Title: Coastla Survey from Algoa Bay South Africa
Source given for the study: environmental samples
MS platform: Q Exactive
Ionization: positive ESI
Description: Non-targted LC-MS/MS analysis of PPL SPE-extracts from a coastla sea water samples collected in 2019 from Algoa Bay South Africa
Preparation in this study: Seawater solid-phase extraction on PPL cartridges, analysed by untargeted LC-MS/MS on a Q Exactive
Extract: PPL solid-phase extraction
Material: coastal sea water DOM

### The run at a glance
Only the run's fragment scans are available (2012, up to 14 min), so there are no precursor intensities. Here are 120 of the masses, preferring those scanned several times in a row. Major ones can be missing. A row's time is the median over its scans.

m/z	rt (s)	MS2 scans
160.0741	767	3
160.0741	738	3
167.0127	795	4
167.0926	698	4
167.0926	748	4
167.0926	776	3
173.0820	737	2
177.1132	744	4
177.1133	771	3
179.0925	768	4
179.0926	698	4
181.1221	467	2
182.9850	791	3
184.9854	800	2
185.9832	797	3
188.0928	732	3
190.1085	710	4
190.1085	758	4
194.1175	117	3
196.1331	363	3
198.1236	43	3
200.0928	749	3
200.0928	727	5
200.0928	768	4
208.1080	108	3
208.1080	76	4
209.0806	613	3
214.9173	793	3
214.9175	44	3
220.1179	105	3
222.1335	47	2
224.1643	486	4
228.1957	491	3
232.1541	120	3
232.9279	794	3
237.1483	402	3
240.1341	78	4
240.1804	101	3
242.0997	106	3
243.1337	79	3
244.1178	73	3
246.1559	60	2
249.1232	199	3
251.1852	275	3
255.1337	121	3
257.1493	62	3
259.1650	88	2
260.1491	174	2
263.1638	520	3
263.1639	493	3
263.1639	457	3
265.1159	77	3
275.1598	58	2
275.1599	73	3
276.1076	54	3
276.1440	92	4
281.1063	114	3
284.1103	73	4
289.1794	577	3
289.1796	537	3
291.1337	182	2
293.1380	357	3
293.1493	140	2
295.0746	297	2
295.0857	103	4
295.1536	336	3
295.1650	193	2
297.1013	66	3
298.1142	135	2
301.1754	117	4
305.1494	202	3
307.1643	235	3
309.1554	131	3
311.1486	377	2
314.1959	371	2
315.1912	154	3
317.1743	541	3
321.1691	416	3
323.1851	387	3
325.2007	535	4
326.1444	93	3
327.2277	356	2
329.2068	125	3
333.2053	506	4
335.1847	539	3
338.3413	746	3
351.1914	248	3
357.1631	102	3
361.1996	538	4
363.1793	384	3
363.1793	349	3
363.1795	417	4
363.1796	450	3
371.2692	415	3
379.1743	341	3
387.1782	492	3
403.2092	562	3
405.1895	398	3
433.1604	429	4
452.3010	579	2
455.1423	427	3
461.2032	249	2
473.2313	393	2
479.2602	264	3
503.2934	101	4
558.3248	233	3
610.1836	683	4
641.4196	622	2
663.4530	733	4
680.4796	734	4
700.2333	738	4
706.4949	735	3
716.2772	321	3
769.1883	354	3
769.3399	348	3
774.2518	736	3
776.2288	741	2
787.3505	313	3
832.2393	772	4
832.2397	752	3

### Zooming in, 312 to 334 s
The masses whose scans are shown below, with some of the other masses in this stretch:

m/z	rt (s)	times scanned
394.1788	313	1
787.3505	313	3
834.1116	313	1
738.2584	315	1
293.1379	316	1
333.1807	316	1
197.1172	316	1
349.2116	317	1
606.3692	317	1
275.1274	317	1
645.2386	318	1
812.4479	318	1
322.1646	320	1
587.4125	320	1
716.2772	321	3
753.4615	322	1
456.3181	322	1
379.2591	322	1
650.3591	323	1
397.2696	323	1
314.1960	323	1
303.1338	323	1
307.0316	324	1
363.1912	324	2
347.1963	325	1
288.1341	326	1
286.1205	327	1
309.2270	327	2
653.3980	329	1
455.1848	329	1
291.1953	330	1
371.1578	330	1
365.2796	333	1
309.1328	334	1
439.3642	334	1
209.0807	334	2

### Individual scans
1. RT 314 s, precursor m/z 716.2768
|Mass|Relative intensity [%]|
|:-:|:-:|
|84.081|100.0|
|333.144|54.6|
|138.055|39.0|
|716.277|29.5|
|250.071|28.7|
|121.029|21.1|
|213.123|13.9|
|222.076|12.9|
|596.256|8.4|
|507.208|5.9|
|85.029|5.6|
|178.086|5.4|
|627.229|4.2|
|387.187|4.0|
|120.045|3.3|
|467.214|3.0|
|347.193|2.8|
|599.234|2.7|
Small ions: 138.055 C7H8NO2+, 85.029 C4H5O2+, 84.081 C5H10N+.

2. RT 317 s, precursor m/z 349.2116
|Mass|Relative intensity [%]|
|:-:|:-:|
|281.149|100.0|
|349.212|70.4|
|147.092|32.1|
Likely formula C19H28N2O4 ([M+H]+, ion C19H29N2O4+).
Annotated peaks:
147.092 = C9H11N2+
281.149 = C14H21N2O4+
349.212 = precursor

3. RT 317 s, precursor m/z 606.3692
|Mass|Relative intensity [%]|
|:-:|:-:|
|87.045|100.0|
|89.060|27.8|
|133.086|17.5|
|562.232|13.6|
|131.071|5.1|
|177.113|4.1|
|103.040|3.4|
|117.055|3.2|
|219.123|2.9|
Likely formula C26H52O14 ([M+NH4]+, ion C26H56NO14+).
Possible structures for C26H52O14 [M+NH4]+ (probability):
CC(=O)OCCOCCOCCOCCOCCOCCOCCOCCOCCOCCOCCOCCO (in silico), p=0.23
something else, p=0.77
Annotated peaks:
87.045 = C4H7O2+
89.060 = C4H9O2+
131.071 = C6H11O3+
133.086 = C6H13O3+
177.113 = C8H17O4+

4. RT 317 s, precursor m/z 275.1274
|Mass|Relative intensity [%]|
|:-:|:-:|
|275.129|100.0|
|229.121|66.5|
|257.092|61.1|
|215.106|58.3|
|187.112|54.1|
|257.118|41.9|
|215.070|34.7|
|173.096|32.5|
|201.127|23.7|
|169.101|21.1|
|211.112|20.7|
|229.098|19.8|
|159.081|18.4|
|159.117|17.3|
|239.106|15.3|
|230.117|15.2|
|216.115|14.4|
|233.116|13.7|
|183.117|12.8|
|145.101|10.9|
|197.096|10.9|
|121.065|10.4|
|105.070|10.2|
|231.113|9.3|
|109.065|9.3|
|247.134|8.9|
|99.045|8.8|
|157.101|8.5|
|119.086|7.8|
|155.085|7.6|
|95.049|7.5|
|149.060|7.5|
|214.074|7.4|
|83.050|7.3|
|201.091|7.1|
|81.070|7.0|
The ion is C16H19O4+.
Annotated peaks:
81.070 = C6H9+
83.050 = C5H7O+
95.049 = C6H7O+
99.045 = C5H7O2+
105.070 = C8H9+
109.065 = C7H9O+
119.086 = C9H11+
121.065 = C8H9O+
145.101 = C11H13+
149.060 = C9H9O2+
155.085 = C12H11+
157.101 = C12H13+
159.081 = C11H11O+
159.117 = C12H15+
169.101 = C13H13+
173.096 = C12H13O+
183.117 = C14H15+
187.112 = C13H15O+
201.091 = C13H13O2+
211.112 = C15H15O+
215.070 = C13H11O3+
216.115 = C14H16O2+•
247.134 = C15H19O3+
257.118 = C16H17O3+
275.129 = precursor

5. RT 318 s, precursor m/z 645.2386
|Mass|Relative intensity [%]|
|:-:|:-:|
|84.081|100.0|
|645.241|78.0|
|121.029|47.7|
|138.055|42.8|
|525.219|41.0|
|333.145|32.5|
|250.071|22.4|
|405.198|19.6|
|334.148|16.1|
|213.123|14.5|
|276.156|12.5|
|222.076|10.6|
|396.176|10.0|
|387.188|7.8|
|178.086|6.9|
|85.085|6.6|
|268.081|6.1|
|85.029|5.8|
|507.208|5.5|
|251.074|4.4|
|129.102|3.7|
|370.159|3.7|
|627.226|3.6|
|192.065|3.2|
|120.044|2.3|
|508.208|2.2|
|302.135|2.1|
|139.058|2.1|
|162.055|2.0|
Small ions: 138.055 C7H8NO2+, 85.029 C4H5O2+, 84.081 C5H10N+.

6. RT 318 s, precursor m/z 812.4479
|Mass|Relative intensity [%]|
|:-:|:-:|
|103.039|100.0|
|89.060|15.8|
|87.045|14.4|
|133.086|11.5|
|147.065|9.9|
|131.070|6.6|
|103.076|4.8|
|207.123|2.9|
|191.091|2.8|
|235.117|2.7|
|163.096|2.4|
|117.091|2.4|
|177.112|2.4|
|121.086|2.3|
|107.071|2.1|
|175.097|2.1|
Small ions: 133.086 C6H13O3+, 131.070 C6H11O3+, 103.039 C4H7O3+, 89.060 C4H9O2+, 87.045 C4H7O2+.

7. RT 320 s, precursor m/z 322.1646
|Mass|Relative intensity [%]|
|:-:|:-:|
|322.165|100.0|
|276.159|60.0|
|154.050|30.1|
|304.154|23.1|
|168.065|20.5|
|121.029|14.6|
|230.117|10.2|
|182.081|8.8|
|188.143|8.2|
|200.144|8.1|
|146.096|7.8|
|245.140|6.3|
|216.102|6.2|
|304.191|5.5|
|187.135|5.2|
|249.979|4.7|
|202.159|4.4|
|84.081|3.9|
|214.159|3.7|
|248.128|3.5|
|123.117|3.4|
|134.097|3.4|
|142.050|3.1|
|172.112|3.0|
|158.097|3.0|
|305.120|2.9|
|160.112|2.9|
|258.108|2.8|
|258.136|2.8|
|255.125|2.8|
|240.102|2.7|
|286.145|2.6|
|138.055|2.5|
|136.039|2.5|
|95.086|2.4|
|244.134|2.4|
Likely formula C17H23NO5 ([M+H]+, ion C17H24NO5+).
Annotated peaks:
84.081 = C5H10N+
95.086 = C7H11+
121.029 = C7H5O2+
123.117 = C9H15+
134.097 = C9H12N+
136.039 = C7H6NO2+
138.055 = C7H8NO2+
142.050 = C6H8NO3+
146.096 = C10H12N+
154.050 = C7H8NO3+
158.097 = C11H12N+
160.112 = C11H14N+
168.065 = C8H10NO3+
172.112 = C12H14N+
182.081 = C9H12NO3+
188.143 = C13H18N+
200.144 = C14H18N+
202.159 = C14H20N+
214.159 = C15H20N+
216.102 = C13H14NO2+
230.117 = C14H16NO2+
240.102 = C15H14NO2+
244.134 = C15H18NO2+
248.128 = C14H18NO3+
276.159 = C16H22NO3+
286.145 = C17H20NO3+
304.154 = C17H22NO4+
322.165 = precursor

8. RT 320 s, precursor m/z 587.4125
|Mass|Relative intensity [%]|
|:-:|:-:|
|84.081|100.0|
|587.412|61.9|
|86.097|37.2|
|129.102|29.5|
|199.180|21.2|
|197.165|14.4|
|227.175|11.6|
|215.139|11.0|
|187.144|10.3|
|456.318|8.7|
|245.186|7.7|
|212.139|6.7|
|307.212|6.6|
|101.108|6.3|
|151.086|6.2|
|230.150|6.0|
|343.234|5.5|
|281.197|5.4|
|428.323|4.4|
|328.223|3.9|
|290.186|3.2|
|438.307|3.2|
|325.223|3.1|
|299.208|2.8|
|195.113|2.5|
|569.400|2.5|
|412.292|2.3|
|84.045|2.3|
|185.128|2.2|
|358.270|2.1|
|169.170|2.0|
Likely formula C28H54N6O7 ([M+H]+, ion C28H55N6O7+).
Annotated peaks:
84.081 = C5H10N+
86.097 = C5H12N+
101.108 = C5H13N2+
129.102 = C6H13N2O+
151.086 = C8H11N2O+
187.144 = C9H19N2O2+
197.165 = C11H21N2O+
199.180 = C11H23N2O+
212.139 = C10H18N3O2+
215.139 = C10H19N2O3+
227.175 = C12H23N2O2+
230.150 = C10H20N3O3+
245.186 = C12H25N2O3+
343.234 = C16H31N4O4+
428.323 = C21H42N5O4+
456.318 = C22H42N5O5+
587.412 = precursor

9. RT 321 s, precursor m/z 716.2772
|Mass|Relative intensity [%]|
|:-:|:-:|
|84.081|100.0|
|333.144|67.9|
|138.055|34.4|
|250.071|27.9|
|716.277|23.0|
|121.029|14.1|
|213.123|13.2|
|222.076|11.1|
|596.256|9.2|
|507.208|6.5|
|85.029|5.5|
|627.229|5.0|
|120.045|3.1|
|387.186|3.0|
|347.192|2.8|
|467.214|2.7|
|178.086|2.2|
Small ions: 138.055 C7H8NO2+, 85.029 C4H5O2+, 84.081 C5H10N+.

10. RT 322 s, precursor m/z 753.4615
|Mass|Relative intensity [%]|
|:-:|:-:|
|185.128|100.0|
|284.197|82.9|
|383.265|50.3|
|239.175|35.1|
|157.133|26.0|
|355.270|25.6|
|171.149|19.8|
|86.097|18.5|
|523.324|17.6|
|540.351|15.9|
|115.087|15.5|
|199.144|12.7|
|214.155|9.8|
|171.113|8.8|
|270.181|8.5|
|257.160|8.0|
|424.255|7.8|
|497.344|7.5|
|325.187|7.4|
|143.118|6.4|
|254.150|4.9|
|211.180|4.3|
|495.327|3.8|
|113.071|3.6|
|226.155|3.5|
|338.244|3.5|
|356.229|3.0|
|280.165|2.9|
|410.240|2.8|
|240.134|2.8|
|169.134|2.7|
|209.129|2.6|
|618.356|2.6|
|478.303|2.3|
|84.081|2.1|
Small ions: 171.113 C8H15N2O2+, 157.133 C8H17N2O+, 143.118 C7H15N2O+, 115.087 C5H11N2O+, 86.097 C5H12N+.

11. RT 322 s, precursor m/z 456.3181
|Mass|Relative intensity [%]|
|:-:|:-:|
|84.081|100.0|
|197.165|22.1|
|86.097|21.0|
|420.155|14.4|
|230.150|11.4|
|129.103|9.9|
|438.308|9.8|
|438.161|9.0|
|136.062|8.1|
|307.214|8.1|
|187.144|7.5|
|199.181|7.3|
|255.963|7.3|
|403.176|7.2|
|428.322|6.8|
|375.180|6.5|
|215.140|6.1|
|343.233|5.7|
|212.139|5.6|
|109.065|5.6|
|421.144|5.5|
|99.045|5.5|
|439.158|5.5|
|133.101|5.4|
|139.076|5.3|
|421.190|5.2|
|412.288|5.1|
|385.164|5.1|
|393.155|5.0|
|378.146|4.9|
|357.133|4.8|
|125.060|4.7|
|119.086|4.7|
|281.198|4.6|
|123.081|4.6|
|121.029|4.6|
The ion is C22H42N5O5+.
Annotated peaks:
84.081 = C5H10N+
86.097 = C5H12N+
99.045 = C5H7O2+
109.065 = C7H9O+
119.086 = C9H11+
121.029 = C7H5O2+
123.081 = C8H11O+
125.060 = C7H9O2+
129.103 = C6H13N2O+
133.101 = C10H13+
136.062 = C5H6N5+
139.076 = C8H11O2+
187.144 = C9H19N2O2+
197.165 = C11H21N2O+
199.181 = C11H23N2O+
215.140 = C10H19N2O3+
230.150 = C10H20N3O3+
281.198 = C14H25N4O2+
307.214 = C16H27N4O2+
438.308 = C22H40N5O4+

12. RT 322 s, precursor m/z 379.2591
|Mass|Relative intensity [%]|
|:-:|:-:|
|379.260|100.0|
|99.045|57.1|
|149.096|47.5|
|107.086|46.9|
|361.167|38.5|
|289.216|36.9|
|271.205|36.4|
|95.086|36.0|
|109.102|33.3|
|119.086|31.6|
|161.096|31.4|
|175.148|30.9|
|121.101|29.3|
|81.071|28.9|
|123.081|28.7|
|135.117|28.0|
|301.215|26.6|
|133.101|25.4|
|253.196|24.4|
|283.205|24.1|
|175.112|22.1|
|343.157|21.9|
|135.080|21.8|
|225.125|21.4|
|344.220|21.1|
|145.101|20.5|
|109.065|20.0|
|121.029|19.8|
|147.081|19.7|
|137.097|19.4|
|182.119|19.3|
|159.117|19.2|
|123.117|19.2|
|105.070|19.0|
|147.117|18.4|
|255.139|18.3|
Tentative composition C21H35N2O4+. This ion alone may not settle the call.
Annotated peaks:
81.071 = C6H9+
95.086 = C7H11+
99.045 = C5H7O2+
105.070 = C8H9+
107.086 = C8H11+
109.065 = C7H9O+
109.102 = C8H13+
119.086 = C9H11+
121.029 = C7H5O2+
121.101 = C9H13+
123.081 = C8H11O+
123.117 = C9H15+
133.101 = C10H13+
135.080 = C9H11O+
135.117 = C10H15+
137.097 = C9H13O+
145.101 = C11H13+
147.081 = C10H11O+
147.117 = C11H15+
149.096 = C10H13O+
159.117 = C12H15+
161.096 = C11H13O+
175.112 = C12H15O+
175.148 = C13H19+
182.119 = C10H16NO2+
225.125 = C11H17N2O3+
253.196 = C19H25+
271.205 = C19H27O+
289.216 = C19H29O2+
379.260 = precursor

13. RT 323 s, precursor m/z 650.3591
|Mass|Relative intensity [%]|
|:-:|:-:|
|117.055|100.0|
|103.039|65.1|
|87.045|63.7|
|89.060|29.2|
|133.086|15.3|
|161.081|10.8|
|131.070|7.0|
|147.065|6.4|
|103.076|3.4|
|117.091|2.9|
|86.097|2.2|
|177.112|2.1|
[M+NH4]+ of C27H52O16, probably COC(=O)COCCOCCOCCOCCOCCOCCOCCOCCOCCOCCOCCOCC(=O)O. Likely class: Carboxylic acids and derivatives.
Possible structures for C27H52O16 [M+NH4]+ (probability):
COC(=O)COCCOCCOCCOCCOCCOCCOCCOCCOCCOCCOCCOCC(=O)O, p=0.70
something else, p=0.30
Annotated peaks:
87.045 = C4H7O2+
89.060 = C4H9O2+
103.039 = C4H7O3+
117.055 = C5H9O3+ from *CCOCC(=O)OC
131.070 = C6H11O3+
133.086 = C6H13O3+
147.065 = C6H11O4+
161.081 = C7H13O4+ from *CCOCCOCC(=O)OC

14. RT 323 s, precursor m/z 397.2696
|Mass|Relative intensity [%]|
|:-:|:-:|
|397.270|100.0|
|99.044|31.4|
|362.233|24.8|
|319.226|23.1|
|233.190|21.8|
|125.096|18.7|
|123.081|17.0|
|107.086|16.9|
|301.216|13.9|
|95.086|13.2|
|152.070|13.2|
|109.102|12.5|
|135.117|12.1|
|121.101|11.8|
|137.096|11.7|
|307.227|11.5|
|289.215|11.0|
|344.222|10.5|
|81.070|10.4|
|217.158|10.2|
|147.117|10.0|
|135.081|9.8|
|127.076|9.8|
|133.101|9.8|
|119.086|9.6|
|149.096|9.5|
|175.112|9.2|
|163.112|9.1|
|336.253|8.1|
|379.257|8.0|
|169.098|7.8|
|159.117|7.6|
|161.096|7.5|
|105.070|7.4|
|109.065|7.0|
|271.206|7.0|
Tentative composition C21H37N2O5+.
Annotated peaks:
81.070 = C6H9+
95.086 = C7H11+
99.044 = C5H7O2+
105.070 = C8H9+
107.086 = C8H11+
109.065 = C7H9O+
109.102 = C8H13+
119.086 = C9H11+
121.101 = C9H13+
123.081 = C8H11O+
125.096 = C8H13O+
127.076 = C7H11O2+
133.101 = C10H13+
135.081 = C9H11O+
135.117 = C10H15+
137.096 = C9H13O+
147.117 = C11H15+
149.096 = C10H13O+
152.070 = C8H10NO2+
159.117 = C12H15+
161.096 = C11H13O+
163.112 = C11H15O+
169.098 = C8H13N2O2+
175.112 = C12H15O+
217.158 = C15H21O+
233.190 = C16H25O+
271.206 = C19H27O+
307.227 = C19H31O3+
319.226 = C20H31O3+
336.253 = C20H34NO3+
344.222 = C21H30NO3+
362.233 = C21H32NO4+
397.270 = precursor

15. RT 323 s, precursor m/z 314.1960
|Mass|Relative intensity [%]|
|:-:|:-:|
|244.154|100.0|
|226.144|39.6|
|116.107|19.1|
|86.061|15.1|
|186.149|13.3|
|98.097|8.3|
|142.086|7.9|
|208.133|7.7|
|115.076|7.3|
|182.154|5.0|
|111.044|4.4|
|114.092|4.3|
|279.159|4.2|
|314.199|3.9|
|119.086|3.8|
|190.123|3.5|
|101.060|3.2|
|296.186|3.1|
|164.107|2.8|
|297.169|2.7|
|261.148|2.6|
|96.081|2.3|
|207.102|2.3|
Level 4: C16H27NO5 | [M+H]+.
Annotated peaks:
86.061 = C4H8NO+
98.097 = C6H12N+
111.044 = C6H7O2+
114.092 = C6H12NO+
115.076 = C6H11O2+
116.107 = C6H14NO+
142.086 = C7H12NO2+
182.154 = C11H20NO+
186.149 = C10H20NO2+
208.133 = C12H18NO2+
226.144 = C12H20NO3+
244.154 = C12H22NO4+
314.199 = precursor

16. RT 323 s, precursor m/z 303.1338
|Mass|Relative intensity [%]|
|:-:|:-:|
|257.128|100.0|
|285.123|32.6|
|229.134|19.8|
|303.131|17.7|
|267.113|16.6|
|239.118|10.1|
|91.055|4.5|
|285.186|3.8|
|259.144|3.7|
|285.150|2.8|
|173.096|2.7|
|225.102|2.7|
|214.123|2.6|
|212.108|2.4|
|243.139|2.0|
Likely formula C16H18N2O4 ([M+H]+, ion C16H19N2O4+).
Possible structures for C16H18N2O4 [M+H]+ (probability):
C=CC1=C(C)C(=CC2=C(C)C(CCC(=O)O)C(=O)N2)NC1=O, p=0.10
CCC1=C(C)C(=O)NC1=CC1=NC(=O)C(CCC(=O)O)=C1C (in silico), p=0.07
something else, p=0.83
Annotated peaks:
91.055 = C7H7+
229.134 = C14H17N2O+
239.118 = C15H15N2O+
257.128 = C15H17N2O2+
267.113 = C16H15N2O2+
285.123 = C16H17N2O3+

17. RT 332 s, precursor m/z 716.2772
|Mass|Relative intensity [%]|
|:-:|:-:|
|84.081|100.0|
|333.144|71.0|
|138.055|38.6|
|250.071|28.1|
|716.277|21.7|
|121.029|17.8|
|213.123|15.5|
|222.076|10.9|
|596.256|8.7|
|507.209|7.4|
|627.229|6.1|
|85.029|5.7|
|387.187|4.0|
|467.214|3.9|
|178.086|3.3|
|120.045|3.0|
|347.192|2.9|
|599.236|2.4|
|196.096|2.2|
Small ions: 138.055 C7H8NO2+, 85.029 C4H5O2+, 84.081 C5H10N+.

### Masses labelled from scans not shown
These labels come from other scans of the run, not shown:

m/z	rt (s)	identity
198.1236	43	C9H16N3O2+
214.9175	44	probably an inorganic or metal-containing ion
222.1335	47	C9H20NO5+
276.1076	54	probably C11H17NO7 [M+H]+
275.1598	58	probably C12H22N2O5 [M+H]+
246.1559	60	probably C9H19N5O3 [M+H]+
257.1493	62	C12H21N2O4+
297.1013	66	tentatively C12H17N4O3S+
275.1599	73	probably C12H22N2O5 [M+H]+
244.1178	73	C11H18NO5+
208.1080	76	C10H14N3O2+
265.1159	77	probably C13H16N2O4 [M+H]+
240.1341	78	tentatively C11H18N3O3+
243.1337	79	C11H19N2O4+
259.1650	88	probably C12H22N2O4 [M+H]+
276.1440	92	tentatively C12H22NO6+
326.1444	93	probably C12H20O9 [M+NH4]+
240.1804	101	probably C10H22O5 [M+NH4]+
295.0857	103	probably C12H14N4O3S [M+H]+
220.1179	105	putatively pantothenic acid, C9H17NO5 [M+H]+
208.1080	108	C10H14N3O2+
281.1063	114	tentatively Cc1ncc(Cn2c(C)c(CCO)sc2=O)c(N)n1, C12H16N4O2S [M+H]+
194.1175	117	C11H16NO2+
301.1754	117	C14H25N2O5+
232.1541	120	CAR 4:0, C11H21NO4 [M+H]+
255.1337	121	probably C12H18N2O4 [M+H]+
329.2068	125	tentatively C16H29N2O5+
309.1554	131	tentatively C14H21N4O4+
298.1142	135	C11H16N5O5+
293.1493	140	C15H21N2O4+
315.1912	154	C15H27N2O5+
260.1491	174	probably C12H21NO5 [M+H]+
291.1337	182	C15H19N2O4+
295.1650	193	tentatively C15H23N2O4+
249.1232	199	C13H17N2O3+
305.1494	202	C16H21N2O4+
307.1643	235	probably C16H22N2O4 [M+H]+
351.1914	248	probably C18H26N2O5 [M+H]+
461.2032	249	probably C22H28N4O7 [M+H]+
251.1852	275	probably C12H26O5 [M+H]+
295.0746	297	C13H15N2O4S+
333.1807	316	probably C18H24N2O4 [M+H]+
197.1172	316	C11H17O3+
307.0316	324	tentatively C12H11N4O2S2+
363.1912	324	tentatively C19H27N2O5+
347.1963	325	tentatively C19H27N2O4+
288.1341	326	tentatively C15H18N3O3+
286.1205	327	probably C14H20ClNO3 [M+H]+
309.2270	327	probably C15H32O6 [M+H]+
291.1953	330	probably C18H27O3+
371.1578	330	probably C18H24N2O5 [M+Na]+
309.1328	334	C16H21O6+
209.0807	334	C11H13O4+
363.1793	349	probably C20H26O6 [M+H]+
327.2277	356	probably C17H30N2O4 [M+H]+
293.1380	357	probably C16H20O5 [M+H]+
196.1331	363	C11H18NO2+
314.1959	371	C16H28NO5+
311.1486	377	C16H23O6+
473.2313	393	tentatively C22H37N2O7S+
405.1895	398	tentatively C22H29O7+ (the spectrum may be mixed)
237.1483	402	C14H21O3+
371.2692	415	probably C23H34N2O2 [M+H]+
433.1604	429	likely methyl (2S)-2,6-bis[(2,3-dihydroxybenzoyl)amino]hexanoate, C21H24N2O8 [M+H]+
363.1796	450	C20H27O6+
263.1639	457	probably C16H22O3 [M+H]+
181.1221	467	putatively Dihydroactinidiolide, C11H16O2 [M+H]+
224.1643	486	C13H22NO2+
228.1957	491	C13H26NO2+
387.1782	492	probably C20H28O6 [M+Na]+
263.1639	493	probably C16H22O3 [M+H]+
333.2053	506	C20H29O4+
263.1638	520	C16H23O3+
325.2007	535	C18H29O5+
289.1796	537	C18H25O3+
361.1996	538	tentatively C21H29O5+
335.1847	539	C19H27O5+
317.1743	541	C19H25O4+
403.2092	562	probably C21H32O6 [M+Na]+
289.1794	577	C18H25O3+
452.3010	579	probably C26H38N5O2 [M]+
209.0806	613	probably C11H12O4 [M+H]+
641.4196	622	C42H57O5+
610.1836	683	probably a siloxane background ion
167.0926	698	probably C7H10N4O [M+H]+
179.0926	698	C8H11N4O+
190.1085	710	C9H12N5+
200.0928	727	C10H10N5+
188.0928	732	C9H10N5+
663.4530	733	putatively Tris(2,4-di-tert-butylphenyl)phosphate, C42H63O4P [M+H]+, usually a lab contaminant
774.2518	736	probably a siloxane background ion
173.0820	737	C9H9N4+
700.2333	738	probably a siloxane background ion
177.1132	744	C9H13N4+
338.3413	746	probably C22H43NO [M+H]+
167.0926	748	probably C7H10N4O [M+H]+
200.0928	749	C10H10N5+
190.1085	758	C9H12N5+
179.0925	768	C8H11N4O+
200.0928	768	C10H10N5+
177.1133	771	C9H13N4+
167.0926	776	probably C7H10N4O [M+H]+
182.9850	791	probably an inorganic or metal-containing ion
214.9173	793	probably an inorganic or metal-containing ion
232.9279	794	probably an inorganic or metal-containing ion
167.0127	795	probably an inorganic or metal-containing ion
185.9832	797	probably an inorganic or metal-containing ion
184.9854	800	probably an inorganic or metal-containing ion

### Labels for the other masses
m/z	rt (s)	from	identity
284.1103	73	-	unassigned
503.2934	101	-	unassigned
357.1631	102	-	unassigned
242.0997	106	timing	probably [M+Na]+ of the molecule that gives 220.1179 (putatively pantothenic acid)
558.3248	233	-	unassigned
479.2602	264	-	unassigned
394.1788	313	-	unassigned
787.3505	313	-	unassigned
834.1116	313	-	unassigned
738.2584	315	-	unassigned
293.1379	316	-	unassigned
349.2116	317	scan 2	probably C19H28N2O4 [M+H]+
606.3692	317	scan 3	probably C26H52O14 [M+NH4]+
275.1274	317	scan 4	C16H19O4+
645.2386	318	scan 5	unassigned
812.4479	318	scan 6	unassigned
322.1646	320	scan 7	probably C17H23NO5 [M+H]+
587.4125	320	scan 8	probably C28H54N6O7 [M+H]+
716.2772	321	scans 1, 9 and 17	unassigned
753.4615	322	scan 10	unassigned
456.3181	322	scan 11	C22H42N5O5+
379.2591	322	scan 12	tentatively C21H35N2O4+
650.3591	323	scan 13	likely COC(=O)COCCOCCOCCOCCOCCOCCOCCOCCOCCOCCOCCOCC(=O)O, C27H52O16 [M+NH4]+, usually a lab contaminant
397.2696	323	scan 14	tentatively C21H37N2O5+
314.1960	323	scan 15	probably C16H27NO5 [M+H]+
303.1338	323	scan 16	probably C16H18N2O4 [M+H]+
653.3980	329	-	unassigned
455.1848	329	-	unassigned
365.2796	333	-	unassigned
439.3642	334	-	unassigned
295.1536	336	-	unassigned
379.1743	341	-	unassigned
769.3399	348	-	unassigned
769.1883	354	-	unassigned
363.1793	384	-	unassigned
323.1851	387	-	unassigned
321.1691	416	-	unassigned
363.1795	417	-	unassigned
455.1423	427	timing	probably [M+Na]+ of the molecule that gives 433.1604 (C21H24N2O8)
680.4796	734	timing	probably [M+NH4]+ of the molecule that gives 663.4530 (putatively Tris(2,4-di-tert-butylphenyl)phosphate), usually a lab contaminant
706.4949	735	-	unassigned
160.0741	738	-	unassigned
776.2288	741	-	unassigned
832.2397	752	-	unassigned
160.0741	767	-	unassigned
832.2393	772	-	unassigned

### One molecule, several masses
- At 105 s, 2 masses probably come from one molecule, putatively pantothenic acid (C9H17NO5): 220.1179 [M+H]+ and 242.0997 [M+Na]+.
- At 429 s, 2 masses probably come from one molecule, likely methyl (2S)-2,6-bis[(2,3-dihydroxybenzoyl)amino]hexanoate (C21H24N2O8): 433.1604 [M+H]+ and 455.1423 [M+Na]+.
- At 733 s, 2 masses probably come from one molecule, putatively Tris(2,4-di-tert-butylphenyl)phosphate (C42H63O4P), usually a lab contaminant: 663.4530 [M+H]+ and 680.4796 [M+NH4]+.